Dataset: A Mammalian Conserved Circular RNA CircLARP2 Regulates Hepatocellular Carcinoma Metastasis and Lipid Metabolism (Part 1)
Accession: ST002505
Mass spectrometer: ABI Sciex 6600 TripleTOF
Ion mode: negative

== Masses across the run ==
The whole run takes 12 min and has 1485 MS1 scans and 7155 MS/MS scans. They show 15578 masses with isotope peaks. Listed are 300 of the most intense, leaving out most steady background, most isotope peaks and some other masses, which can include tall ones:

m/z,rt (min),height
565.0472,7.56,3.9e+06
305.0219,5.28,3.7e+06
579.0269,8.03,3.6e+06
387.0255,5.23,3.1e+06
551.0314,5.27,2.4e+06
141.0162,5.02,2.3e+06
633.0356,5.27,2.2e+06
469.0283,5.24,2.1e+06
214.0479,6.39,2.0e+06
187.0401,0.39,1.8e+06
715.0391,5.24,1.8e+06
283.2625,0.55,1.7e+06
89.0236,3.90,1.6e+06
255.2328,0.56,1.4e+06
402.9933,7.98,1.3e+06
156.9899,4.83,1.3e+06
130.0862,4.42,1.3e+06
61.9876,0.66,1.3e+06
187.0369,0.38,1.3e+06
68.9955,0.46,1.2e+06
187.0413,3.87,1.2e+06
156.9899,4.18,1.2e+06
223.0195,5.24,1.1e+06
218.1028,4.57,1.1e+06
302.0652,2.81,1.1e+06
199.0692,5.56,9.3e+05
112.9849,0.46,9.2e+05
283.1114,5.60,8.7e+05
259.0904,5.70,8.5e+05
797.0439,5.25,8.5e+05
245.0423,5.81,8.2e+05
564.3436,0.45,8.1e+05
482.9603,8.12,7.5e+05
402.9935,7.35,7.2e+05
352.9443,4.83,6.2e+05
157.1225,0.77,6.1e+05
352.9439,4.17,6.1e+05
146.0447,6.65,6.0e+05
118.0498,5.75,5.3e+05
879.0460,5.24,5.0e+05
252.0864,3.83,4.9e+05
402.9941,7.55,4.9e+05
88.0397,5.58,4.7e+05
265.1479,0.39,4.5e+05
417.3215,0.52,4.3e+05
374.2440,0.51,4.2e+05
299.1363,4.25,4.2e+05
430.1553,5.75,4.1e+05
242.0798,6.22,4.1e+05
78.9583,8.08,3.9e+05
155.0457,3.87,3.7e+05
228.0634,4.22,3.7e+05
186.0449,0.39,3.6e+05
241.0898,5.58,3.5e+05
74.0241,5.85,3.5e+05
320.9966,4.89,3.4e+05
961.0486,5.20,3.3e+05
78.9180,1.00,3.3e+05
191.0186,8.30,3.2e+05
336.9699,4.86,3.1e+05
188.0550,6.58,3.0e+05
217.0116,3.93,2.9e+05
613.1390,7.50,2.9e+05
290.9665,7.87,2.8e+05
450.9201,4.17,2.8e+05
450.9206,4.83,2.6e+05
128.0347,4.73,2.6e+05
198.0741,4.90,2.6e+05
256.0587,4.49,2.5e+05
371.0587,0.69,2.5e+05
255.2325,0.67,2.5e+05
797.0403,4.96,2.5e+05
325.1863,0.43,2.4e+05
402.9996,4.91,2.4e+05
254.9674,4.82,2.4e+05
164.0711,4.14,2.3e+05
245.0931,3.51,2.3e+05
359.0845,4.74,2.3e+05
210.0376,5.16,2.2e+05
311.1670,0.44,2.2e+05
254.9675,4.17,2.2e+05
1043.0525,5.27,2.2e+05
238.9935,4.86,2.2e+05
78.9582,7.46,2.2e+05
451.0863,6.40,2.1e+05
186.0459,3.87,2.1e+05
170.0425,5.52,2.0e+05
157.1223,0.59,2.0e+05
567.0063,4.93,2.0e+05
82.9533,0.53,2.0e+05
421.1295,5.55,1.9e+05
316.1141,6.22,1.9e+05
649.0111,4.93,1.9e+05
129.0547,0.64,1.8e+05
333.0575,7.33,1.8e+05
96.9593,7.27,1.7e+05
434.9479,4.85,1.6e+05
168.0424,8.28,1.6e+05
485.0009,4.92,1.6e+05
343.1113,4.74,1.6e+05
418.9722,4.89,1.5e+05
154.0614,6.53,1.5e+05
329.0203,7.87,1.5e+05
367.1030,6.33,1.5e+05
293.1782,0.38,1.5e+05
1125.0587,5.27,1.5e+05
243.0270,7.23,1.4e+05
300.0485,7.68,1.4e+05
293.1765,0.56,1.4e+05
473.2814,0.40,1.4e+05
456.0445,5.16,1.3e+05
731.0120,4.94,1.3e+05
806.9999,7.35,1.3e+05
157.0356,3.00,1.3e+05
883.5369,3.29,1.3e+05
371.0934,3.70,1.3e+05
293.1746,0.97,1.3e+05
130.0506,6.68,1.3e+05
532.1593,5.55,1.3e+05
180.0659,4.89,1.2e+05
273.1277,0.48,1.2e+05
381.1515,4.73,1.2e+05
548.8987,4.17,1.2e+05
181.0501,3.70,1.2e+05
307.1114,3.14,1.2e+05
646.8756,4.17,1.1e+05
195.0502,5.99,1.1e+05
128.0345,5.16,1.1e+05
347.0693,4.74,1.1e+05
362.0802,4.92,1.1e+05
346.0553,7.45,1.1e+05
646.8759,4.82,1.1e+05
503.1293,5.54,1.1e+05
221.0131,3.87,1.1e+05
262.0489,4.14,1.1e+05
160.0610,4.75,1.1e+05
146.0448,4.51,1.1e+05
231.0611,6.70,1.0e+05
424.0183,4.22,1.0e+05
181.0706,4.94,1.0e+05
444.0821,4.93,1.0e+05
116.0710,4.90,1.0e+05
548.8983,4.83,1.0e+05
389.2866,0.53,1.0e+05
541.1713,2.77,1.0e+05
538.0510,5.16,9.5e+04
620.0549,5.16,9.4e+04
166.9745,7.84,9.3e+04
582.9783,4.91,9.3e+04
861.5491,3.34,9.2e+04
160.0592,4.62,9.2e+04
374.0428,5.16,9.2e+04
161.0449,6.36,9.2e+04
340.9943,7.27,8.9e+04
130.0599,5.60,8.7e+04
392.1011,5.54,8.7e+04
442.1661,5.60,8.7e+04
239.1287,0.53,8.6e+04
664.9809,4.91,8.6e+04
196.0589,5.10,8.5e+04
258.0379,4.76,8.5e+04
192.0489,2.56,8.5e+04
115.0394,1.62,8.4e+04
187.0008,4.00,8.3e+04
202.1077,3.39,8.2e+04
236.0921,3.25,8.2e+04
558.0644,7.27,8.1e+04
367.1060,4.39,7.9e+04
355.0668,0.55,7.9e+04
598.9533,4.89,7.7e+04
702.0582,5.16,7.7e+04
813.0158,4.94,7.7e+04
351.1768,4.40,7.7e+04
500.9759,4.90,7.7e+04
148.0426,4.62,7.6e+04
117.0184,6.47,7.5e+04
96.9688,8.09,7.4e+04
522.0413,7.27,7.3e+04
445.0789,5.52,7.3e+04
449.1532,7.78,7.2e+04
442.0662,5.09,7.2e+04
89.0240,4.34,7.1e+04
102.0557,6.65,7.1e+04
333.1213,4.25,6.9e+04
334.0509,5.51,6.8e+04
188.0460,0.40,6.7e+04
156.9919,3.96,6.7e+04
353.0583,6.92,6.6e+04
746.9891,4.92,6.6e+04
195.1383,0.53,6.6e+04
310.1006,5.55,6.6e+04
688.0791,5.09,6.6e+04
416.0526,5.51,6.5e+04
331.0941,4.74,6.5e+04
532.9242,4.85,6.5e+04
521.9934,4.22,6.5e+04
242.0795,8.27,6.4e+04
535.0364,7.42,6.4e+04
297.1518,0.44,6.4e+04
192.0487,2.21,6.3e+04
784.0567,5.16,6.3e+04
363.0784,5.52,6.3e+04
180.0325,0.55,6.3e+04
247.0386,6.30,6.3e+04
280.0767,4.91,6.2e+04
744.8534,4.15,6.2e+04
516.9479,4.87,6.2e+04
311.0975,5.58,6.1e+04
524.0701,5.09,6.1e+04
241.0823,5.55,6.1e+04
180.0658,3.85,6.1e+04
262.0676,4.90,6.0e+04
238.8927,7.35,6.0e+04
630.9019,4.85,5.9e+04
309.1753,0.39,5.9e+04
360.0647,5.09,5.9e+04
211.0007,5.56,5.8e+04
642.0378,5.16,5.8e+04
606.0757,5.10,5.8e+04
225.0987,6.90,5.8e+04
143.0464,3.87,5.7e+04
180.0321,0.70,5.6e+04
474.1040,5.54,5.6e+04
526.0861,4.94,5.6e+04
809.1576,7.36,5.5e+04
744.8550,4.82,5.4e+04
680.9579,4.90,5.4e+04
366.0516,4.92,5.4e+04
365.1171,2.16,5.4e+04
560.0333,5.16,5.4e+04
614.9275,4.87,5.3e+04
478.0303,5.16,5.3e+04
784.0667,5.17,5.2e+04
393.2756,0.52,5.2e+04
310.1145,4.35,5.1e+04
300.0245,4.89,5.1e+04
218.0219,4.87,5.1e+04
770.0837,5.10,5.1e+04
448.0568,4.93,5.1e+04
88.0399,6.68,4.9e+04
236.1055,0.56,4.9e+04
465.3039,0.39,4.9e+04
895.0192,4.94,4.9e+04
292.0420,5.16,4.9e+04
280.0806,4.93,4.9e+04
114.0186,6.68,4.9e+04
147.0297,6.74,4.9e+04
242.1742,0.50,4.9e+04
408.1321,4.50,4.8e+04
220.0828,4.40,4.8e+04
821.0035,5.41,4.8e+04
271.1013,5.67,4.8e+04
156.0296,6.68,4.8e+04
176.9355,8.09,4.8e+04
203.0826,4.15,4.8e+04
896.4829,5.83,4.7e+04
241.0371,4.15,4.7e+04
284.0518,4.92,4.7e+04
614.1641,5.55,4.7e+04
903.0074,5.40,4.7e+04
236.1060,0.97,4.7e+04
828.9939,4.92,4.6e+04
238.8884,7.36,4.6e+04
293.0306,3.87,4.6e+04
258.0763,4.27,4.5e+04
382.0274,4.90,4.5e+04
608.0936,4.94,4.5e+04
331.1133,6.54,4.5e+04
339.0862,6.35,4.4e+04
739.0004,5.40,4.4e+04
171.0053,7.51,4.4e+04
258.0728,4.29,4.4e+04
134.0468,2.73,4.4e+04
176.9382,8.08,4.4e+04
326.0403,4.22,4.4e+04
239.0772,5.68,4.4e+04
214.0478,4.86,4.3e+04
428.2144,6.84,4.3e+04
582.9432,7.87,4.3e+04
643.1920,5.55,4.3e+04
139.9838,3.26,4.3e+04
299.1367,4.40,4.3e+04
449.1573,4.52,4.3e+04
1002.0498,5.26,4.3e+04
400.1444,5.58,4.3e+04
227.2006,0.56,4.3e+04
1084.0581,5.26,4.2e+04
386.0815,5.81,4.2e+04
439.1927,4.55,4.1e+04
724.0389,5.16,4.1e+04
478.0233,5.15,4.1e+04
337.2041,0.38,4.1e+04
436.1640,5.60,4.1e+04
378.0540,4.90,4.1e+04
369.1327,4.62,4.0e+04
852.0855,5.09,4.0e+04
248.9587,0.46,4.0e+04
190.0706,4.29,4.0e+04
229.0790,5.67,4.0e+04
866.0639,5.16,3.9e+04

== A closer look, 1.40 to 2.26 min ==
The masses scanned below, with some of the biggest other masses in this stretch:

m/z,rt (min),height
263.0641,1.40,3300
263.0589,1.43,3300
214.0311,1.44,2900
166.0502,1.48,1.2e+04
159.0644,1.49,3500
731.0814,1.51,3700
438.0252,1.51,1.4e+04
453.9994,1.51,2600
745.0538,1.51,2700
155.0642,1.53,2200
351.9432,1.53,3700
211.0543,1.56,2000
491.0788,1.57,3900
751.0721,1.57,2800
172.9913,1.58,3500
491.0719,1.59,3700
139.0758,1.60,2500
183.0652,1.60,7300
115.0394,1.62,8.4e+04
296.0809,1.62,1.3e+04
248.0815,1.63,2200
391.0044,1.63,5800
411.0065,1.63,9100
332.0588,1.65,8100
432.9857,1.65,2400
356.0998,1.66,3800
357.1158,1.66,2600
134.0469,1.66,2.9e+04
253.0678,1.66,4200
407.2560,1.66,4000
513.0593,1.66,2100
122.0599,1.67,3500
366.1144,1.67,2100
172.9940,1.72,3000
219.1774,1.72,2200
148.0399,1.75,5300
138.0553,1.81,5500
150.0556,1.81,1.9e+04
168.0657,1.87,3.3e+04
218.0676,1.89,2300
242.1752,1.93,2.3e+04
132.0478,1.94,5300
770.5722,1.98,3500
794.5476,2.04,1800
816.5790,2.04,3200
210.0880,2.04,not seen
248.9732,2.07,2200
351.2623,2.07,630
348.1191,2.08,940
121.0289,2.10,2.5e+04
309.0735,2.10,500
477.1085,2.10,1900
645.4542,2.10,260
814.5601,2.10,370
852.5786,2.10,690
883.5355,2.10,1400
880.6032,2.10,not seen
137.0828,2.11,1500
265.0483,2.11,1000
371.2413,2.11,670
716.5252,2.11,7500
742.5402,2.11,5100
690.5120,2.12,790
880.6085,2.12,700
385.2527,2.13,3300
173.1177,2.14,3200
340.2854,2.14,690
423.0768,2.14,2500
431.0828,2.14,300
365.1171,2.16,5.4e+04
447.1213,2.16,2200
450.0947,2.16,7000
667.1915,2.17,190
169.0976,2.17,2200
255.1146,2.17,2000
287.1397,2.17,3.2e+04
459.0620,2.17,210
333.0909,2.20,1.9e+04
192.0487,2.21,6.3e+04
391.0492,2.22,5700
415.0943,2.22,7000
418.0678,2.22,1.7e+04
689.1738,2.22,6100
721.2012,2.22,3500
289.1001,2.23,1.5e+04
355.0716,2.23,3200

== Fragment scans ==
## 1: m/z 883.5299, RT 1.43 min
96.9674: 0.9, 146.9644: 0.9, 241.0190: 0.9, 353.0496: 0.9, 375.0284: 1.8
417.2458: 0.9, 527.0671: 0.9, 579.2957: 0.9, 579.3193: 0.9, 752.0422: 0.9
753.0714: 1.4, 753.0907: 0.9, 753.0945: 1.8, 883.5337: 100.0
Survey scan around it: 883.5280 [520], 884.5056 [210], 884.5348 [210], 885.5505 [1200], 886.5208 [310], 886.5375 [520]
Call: Ion formula probably C47H80O13P-.

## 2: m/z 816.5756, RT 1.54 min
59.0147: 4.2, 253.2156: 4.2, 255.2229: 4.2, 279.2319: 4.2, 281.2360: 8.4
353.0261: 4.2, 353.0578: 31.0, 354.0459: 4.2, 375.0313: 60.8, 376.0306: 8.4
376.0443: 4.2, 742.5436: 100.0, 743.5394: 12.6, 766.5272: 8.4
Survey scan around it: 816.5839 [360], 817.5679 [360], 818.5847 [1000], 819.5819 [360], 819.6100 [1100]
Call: The ion is C44H83NO10P-.

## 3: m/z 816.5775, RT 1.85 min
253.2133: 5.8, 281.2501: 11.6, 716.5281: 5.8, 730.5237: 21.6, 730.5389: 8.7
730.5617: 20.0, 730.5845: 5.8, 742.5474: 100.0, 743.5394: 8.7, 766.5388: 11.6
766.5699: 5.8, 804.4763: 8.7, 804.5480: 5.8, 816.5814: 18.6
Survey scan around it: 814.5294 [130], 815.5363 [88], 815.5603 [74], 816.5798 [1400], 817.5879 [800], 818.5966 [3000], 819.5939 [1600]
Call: The ion is C44H83NO10P-.

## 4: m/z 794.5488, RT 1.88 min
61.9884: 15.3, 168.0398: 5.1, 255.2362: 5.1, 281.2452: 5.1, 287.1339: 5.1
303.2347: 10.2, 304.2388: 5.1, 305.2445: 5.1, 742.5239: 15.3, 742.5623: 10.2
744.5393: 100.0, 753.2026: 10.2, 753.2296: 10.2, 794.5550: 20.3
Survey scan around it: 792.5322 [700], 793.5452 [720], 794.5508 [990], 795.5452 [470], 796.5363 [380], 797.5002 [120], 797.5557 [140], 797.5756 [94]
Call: Ion formula probably C42H82ClNO8P-. This ion alone may not settle the call.

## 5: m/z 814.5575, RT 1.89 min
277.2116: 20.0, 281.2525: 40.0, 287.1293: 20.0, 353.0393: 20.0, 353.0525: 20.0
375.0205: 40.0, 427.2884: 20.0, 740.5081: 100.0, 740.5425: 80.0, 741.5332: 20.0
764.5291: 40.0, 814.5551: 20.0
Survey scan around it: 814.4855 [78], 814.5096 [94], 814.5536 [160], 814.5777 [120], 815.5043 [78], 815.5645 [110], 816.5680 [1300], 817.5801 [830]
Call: Ion formula probably C44H81NO10P-. The spectrum may be mixed.

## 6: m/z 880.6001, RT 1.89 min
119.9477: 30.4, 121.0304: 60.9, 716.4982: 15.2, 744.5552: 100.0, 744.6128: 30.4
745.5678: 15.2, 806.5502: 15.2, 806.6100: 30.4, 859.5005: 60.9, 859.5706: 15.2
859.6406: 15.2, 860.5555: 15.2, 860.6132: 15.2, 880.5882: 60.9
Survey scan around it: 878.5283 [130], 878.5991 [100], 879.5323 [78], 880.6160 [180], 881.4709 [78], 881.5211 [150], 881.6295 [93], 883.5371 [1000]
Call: Ion formula probably C49H87NO10P-. This scan alone may not settle the call.

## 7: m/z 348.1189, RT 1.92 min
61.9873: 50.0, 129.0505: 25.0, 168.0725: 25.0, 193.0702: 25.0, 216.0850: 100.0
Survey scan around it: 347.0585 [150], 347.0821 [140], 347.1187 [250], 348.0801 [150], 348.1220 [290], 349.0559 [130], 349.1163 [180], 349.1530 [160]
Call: Ion formula probably C16H18N3O6-. This scan alone may not settle the call. Some main peaks are unassigned, so the spectrum may be mixed. The spectrum may be mixed.

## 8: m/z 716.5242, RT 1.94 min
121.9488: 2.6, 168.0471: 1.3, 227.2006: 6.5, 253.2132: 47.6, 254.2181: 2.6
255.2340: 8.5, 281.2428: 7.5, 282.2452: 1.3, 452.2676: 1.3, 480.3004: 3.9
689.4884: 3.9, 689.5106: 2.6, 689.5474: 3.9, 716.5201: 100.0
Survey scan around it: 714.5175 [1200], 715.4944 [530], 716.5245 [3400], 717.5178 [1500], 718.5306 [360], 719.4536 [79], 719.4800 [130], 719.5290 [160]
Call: The ion is C39H75NO8P-.

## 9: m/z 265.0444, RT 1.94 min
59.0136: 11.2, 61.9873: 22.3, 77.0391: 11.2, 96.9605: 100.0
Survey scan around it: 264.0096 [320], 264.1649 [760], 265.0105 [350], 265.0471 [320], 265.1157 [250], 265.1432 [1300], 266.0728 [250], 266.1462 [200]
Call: Reads as inorganic or metal-containing ion. Confidence 0.80. The spectrum may be mixed.

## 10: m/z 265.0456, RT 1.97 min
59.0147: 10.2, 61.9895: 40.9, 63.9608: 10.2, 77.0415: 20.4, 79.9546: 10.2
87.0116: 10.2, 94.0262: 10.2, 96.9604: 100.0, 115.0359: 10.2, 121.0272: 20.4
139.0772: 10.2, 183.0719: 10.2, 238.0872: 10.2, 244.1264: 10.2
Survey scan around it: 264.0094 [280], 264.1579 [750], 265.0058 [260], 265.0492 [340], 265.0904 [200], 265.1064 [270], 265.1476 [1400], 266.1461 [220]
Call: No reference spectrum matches. No formula scored well. Fragments with one fitting formula: 59.0147 C2H3O2-.

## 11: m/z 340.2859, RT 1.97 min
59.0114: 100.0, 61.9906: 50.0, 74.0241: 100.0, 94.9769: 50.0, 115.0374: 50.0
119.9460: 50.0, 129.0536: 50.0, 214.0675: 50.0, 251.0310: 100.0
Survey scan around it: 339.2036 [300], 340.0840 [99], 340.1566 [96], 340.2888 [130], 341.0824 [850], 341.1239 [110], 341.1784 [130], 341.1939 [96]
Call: Ion formula probably C20H38NO3-. Some main peaks are unassigned, so the spectrum may be mixed. The spectrum may be mixed.

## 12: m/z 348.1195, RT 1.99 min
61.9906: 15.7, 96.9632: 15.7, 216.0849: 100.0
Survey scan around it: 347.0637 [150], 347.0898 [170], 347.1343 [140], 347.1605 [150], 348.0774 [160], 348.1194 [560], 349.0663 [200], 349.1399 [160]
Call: Ion formula probably C16H18N3O6-. This scan alone may not settle the call. Some main peaks are unassigned, so the spectrum may be mixed.

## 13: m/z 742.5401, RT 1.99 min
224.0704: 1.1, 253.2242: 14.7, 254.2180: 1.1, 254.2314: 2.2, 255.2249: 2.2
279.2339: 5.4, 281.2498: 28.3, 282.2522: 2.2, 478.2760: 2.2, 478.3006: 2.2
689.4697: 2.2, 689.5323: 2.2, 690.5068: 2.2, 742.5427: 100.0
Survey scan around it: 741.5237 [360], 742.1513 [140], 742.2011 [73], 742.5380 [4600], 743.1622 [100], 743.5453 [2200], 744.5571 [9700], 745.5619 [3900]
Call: Likely formula C41H78NO8P ([M-H]-, ion C41H77NO8P-). Confidence 0.94. Likely class: Glycerophospholipids.
Assigned peaks:
279.2339 = C18H31O2-
281.2498 = C18H33O2-
690.5068 = C37H73NO8P-
742.5427 = precursor

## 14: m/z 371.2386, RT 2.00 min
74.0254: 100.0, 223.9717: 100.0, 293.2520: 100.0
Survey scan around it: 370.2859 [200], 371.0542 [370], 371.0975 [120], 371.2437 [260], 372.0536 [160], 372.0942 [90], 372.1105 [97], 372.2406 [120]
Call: Ion formula probably C15H35N2O8-.

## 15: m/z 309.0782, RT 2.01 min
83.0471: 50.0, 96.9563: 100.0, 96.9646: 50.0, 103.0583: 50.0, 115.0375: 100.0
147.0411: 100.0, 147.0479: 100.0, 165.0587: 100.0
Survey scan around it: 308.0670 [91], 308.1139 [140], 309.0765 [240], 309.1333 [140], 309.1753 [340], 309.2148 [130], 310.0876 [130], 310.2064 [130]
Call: Ion formula probably C18H13O5-. This scan alone may not settle the call. Some main peaks are unassigned, so the spectrum may be mixed. The spectrum may be mixed.

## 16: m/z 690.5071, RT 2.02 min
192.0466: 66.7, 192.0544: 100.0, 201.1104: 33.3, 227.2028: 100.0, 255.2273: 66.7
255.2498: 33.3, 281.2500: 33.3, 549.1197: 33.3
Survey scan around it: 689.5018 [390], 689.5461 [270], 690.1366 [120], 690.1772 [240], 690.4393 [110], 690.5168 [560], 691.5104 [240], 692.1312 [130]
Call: Likely CCCCCCCCCCCCCCCC(=O)OC(COC(=O)CCCCCCCCCCCCC)COP(=O)(O)OCCN(C)C or a close isomer (C37H74NO8P, [M-H]-).

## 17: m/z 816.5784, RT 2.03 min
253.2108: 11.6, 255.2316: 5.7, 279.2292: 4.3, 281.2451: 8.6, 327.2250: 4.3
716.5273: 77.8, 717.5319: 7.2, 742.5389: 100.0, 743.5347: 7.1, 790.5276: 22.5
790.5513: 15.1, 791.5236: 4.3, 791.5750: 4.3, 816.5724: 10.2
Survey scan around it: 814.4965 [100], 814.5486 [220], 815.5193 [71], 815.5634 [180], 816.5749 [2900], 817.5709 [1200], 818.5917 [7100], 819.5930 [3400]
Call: The ion is C44H83NO10P-.

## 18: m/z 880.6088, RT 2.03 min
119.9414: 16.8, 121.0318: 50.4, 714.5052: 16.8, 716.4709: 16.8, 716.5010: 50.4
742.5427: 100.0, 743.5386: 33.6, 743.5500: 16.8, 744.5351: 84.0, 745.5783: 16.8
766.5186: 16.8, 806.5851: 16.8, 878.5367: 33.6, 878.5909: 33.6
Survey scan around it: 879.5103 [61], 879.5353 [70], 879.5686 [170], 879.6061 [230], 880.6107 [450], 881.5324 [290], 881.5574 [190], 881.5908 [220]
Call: Ion formula probably C49H87NO10P-. This scan alone may not settle the call. Confidence 0.75.
Assigned peaks:
716.5010 = C42H71NO6P-
743.5386 = C45H76O6P-
744.5351 = C44H75NO6P-
766.5186 = C46H73NO6P-

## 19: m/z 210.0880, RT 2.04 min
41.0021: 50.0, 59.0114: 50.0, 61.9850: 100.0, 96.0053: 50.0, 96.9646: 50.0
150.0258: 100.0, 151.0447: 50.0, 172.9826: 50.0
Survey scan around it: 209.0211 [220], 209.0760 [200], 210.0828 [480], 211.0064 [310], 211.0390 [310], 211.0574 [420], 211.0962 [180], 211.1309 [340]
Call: Ion formula probably C9H12N3O3-. Some main peaks are unassigned, so the spectrum may be mixed.

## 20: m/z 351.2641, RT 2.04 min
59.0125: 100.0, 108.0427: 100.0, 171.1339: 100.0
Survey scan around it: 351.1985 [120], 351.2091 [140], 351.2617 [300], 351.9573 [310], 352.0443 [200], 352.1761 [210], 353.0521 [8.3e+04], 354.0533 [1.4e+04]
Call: Ion formula probably C20H35N2O3-. Possibly formed in the source. The spectrum may be mixed.

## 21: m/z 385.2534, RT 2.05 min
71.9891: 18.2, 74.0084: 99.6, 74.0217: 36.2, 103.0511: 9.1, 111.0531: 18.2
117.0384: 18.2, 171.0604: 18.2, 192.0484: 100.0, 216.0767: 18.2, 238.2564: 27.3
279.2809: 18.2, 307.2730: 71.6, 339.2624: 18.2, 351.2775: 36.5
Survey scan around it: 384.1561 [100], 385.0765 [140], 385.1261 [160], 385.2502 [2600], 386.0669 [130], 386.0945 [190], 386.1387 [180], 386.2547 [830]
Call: The ion is C20H37N2O3S-. This scan alone may not settle the call.

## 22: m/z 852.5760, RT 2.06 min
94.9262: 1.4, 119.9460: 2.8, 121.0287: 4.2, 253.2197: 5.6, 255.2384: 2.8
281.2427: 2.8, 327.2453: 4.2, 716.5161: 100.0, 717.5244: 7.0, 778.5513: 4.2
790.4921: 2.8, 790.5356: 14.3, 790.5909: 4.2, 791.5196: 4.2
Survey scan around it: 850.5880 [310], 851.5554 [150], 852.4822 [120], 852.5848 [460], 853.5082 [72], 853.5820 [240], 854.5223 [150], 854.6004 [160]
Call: This mass peaks at the same time as that of scan 2, and the two masses fit one molecule, C43H82NO8P, as [M+HCOO]- there and [M-H+CH3COONa]- here. From this scan alone: The ion is C47H83NO10P-. Confidence 1.00. Likely class: Glycerophospholipids.
Assigned peaks:
121.0287 = C7H5O2-
716.5161 = C46H71NO3P-
790.5356 = C45H77NO8P-
791.5196 = C45H76O9P-

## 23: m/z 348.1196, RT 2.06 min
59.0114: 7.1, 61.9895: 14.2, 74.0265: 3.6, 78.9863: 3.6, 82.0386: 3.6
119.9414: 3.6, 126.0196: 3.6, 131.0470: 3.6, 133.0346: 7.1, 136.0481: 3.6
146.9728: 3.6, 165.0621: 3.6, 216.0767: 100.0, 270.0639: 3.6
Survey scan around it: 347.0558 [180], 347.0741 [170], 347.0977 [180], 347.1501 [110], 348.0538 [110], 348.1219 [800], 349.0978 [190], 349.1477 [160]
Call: Ion formula probably C16H18N3O6-. Confidence 0.64.
Assigned peaks:
216.0767 = C11H10N3O2-

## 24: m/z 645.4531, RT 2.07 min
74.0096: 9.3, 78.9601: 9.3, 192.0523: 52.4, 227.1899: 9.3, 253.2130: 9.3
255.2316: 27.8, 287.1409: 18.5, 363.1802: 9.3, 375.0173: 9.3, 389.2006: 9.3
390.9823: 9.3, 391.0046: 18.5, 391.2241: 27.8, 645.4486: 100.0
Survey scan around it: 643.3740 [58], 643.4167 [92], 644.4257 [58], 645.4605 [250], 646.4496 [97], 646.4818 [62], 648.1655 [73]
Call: Ion formula probably C35H66O8P-. This scan alone may not settle the call.

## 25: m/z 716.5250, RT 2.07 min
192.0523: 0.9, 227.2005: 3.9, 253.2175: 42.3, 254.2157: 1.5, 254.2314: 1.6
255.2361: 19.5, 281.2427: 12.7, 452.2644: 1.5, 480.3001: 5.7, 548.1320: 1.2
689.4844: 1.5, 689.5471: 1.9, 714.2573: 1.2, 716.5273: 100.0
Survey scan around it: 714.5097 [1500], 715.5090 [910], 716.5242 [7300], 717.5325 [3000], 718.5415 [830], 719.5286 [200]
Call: Likely formula C39H76NO8P ([M-H]-, ion C39H75NO8P-). Confidence 0.95.
Assigned peaks:
227.2005 = C14H27O2-
253.2175 = C16H29O2-
716.5273 = precursor
Ranked candidates for C39H76NO8P [M-H]-:
CCCCCCC=CCCCCCCCC(=O)OCC(COP(=O)(O)OCCN(C)C)OC(=O)CCCCCCCCCCCCCCC (0.10)
CCCCCCC=CCCCCCCCCCC(=O)OC(COC(=O)CCCCCCCCCCCCC)COP(=O)(O)OCCN(C)C (0.05)
none of these (0.85)

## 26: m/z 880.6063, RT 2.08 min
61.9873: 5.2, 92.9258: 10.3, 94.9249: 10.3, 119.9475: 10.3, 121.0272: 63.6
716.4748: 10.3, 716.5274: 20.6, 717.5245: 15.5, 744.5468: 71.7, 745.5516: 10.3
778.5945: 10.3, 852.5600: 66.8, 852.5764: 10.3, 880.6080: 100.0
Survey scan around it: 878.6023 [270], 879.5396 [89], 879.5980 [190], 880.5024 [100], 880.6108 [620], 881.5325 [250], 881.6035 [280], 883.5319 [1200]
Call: Ion formula probably C49H87NO10P-.

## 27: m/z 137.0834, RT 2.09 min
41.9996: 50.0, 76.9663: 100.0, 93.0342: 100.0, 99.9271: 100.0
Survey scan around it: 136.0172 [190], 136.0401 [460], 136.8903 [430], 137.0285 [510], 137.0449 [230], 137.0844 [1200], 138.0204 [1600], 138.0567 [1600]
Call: Ion formula probably C6H9N4-. Some main peaks are unassigned, so the spectrum may be mixed. The spectrum may be mixed.

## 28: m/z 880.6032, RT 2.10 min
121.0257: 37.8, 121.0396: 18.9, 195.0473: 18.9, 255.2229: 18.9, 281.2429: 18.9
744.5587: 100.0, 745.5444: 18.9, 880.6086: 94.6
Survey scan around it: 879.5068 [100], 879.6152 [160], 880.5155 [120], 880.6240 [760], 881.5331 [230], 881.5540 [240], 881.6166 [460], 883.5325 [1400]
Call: Ion formula probably C49H87NO10P-. This scan alone may not settle the call.

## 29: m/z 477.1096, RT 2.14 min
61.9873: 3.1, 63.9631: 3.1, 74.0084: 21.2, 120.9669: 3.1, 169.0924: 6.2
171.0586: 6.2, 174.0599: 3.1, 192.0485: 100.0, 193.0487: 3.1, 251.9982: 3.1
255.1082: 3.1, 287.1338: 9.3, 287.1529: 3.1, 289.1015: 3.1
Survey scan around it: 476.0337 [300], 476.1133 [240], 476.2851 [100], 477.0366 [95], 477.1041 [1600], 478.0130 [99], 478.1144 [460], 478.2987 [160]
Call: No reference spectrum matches. Ranked ion formulas (unconfirmed): C23H20F3N2O4S- 0.55. Top candidate: [M-H]- of C23H21F3N2O4S.

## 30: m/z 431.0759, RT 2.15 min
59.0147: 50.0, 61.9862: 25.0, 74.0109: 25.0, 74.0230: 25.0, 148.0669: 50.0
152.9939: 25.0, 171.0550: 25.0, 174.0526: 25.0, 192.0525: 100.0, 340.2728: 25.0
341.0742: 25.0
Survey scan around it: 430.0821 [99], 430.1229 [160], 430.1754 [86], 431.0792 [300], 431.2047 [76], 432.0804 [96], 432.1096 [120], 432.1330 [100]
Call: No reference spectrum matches. Ranked ion formulas (unconfirmed): C16H19N2O10S- 0.40. Fragments with one fitting formula: 59.0147 C2H3O2-. The spectrum may be mixed.

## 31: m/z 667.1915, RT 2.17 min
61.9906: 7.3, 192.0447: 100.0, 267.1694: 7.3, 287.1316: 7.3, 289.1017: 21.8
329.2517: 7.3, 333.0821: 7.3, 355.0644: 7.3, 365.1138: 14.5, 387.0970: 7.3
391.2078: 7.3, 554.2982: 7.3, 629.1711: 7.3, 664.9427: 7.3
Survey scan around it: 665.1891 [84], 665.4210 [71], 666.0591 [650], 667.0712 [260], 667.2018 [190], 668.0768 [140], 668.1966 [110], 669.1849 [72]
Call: Ion formula probably C32H35N4O8S2-. This scan alone may not settle the call. Confidence 0.84.
Assigned peaks:
629.1711 = C29H33N4O8S2-

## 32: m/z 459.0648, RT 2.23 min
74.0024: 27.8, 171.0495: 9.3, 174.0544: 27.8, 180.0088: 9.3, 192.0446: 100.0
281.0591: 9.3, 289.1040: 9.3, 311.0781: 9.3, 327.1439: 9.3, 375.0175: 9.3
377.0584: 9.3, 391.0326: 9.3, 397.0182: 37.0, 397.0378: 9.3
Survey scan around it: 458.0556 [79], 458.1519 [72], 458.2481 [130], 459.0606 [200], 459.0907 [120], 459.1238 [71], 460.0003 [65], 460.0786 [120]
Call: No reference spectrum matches. Ranked ion formulas (unconfirmed): C16H19N4O8S2- 0.13. The spectrum may be mixed.

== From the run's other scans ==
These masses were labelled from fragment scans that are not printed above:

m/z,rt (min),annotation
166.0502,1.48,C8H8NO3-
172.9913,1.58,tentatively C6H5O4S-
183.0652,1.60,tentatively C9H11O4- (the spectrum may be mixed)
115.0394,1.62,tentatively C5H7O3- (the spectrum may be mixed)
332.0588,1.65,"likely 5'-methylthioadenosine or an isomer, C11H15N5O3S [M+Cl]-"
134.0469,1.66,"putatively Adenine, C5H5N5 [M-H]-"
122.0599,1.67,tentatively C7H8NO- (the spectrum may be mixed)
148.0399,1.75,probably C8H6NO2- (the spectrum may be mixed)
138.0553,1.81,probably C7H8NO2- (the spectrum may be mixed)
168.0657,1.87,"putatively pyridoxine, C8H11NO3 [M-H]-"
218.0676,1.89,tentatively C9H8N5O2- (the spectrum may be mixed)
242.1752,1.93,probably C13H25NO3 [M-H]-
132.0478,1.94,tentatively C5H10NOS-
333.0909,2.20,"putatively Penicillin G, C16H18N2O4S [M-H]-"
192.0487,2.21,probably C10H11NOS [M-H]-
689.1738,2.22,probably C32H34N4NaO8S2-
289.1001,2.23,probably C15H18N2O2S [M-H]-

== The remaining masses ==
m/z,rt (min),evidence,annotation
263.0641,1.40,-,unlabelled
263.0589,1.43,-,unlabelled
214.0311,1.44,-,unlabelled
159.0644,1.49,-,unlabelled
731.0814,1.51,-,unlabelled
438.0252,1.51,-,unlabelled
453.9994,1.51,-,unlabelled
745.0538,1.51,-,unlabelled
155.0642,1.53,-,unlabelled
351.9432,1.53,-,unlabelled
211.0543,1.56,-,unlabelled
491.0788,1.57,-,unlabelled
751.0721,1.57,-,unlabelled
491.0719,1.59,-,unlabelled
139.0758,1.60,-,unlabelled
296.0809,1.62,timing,probably [M-H]- of the molecule that gives 332.0588 (likely 5'-methylthioadenosine or an isomer)
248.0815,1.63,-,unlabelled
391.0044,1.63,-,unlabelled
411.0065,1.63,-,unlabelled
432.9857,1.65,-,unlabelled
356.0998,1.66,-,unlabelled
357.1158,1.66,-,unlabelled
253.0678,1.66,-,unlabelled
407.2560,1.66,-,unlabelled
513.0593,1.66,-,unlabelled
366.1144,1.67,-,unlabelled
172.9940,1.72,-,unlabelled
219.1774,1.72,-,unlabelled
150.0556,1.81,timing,probably [M-H-H2O]- of the molecule that gives 168.0657 (putatively pyridoxine)
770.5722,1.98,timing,probably [M-H]- of the molecule that gives 816.5790 (C43H82NO8P)
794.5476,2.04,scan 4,tentatively C42H82ClNO8P-
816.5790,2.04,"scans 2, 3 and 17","probably C44H83NO10P-, which with 770.5722 fits [M+HCOO]- of C43H82NO8P"
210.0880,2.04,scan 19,"tentatively C9H12N3O3- (the spectrum may be mixed) (not in the survey scan, so doubtful)"
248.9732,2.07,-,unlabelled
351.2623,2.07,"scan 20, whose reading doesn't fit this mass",unlabelled
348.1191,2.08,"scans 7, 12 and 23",tentatively C16H18N3O6- (the spectrum may be mixed)
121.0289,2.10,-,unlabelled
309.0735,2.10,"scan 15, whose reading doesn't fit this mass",unlabelled
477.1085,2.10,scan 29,unlabelled
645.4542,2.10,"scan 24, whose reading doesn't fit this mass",unlabelled
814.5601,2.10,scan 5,tentatively C44H81NO10P- (the spectrum may be mixed)
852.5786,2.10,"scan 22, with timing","C47H83NO10P-, though it may just be [M-H+CH3COONa]- of the molecule that gives 816.5790 (C43H82NO8P)"
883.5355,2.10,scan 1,tentatively C47H80O13P-
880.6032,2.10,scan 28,"tentatively C49H87NO10P- (not in the survey scan, so doubtful)"
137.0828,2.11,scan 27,tentatively C6H9N4- (the spectrum may be mixed)
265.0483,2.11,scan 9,probably an inorganic or metal-containing ion
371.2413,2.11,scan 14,tentatively C15H35N2O8-
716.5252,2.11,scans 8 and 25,probably C39H76NO8P [M-H]-
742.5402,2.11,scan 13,probably C41H78NO8P [M-H]-
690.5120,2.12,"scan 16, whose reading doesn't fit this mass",unlabelled
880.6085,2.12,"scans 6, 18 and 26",tentatively C49H87NO10P-
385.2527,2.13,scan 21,probably C20H37N2O3S-
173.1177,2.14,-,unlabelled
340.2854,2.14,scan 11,tentatively C20H38NO3- (the spectrum may be mixed)
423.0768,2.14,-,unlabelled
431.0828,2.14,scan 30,unlabelled
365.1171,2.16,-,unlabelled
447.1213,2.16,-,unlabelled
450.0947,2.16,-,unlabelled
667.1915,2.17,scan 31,tentatively C32H35N4O8S2-
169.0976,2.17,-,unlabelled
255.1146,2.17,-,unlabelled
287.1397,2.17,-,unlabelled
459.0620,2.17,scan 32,unlabelled
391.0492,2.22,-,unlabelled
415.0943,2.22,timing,probably [M-H+CH3COONa]- of the molecule that gives 333.0909 (putatively Penicillin G)
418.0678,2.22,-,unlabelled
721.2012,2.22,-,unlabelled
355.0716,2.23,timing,probably [M+Na-2H]- of the molecule that gives 333.0909 (putatively Penicillin G)

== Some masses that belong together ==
- At 1.65 min, 2 masses probably come from one molecule, likely 5'-methylthioadenosine or an isomer (C11H15N5O3S): 332.0588 [M+Cl]- and 296.0809 [M-H]-.
- At 1.87 min, 2 masses probably come from one molecule, putatively pyridoxine (C8H11NO3): 168.0657 [M-H]- and 150.0556 [M-H-H2O]-.
- At 2.04 min, 2 masses probably come from one molecule, C43H82NO8P: 816.5790 [M+HCOO]- and 770.5722 [M-H]-.
- At 2.20 min, 3 masses probably come from one molecule, putatively Penicillin G (C16H18N2O4S): 333.0909 [M-H]-, 355.0716 [M+Na-2H]- and 415.0943 [M-H+CH3COONa]-.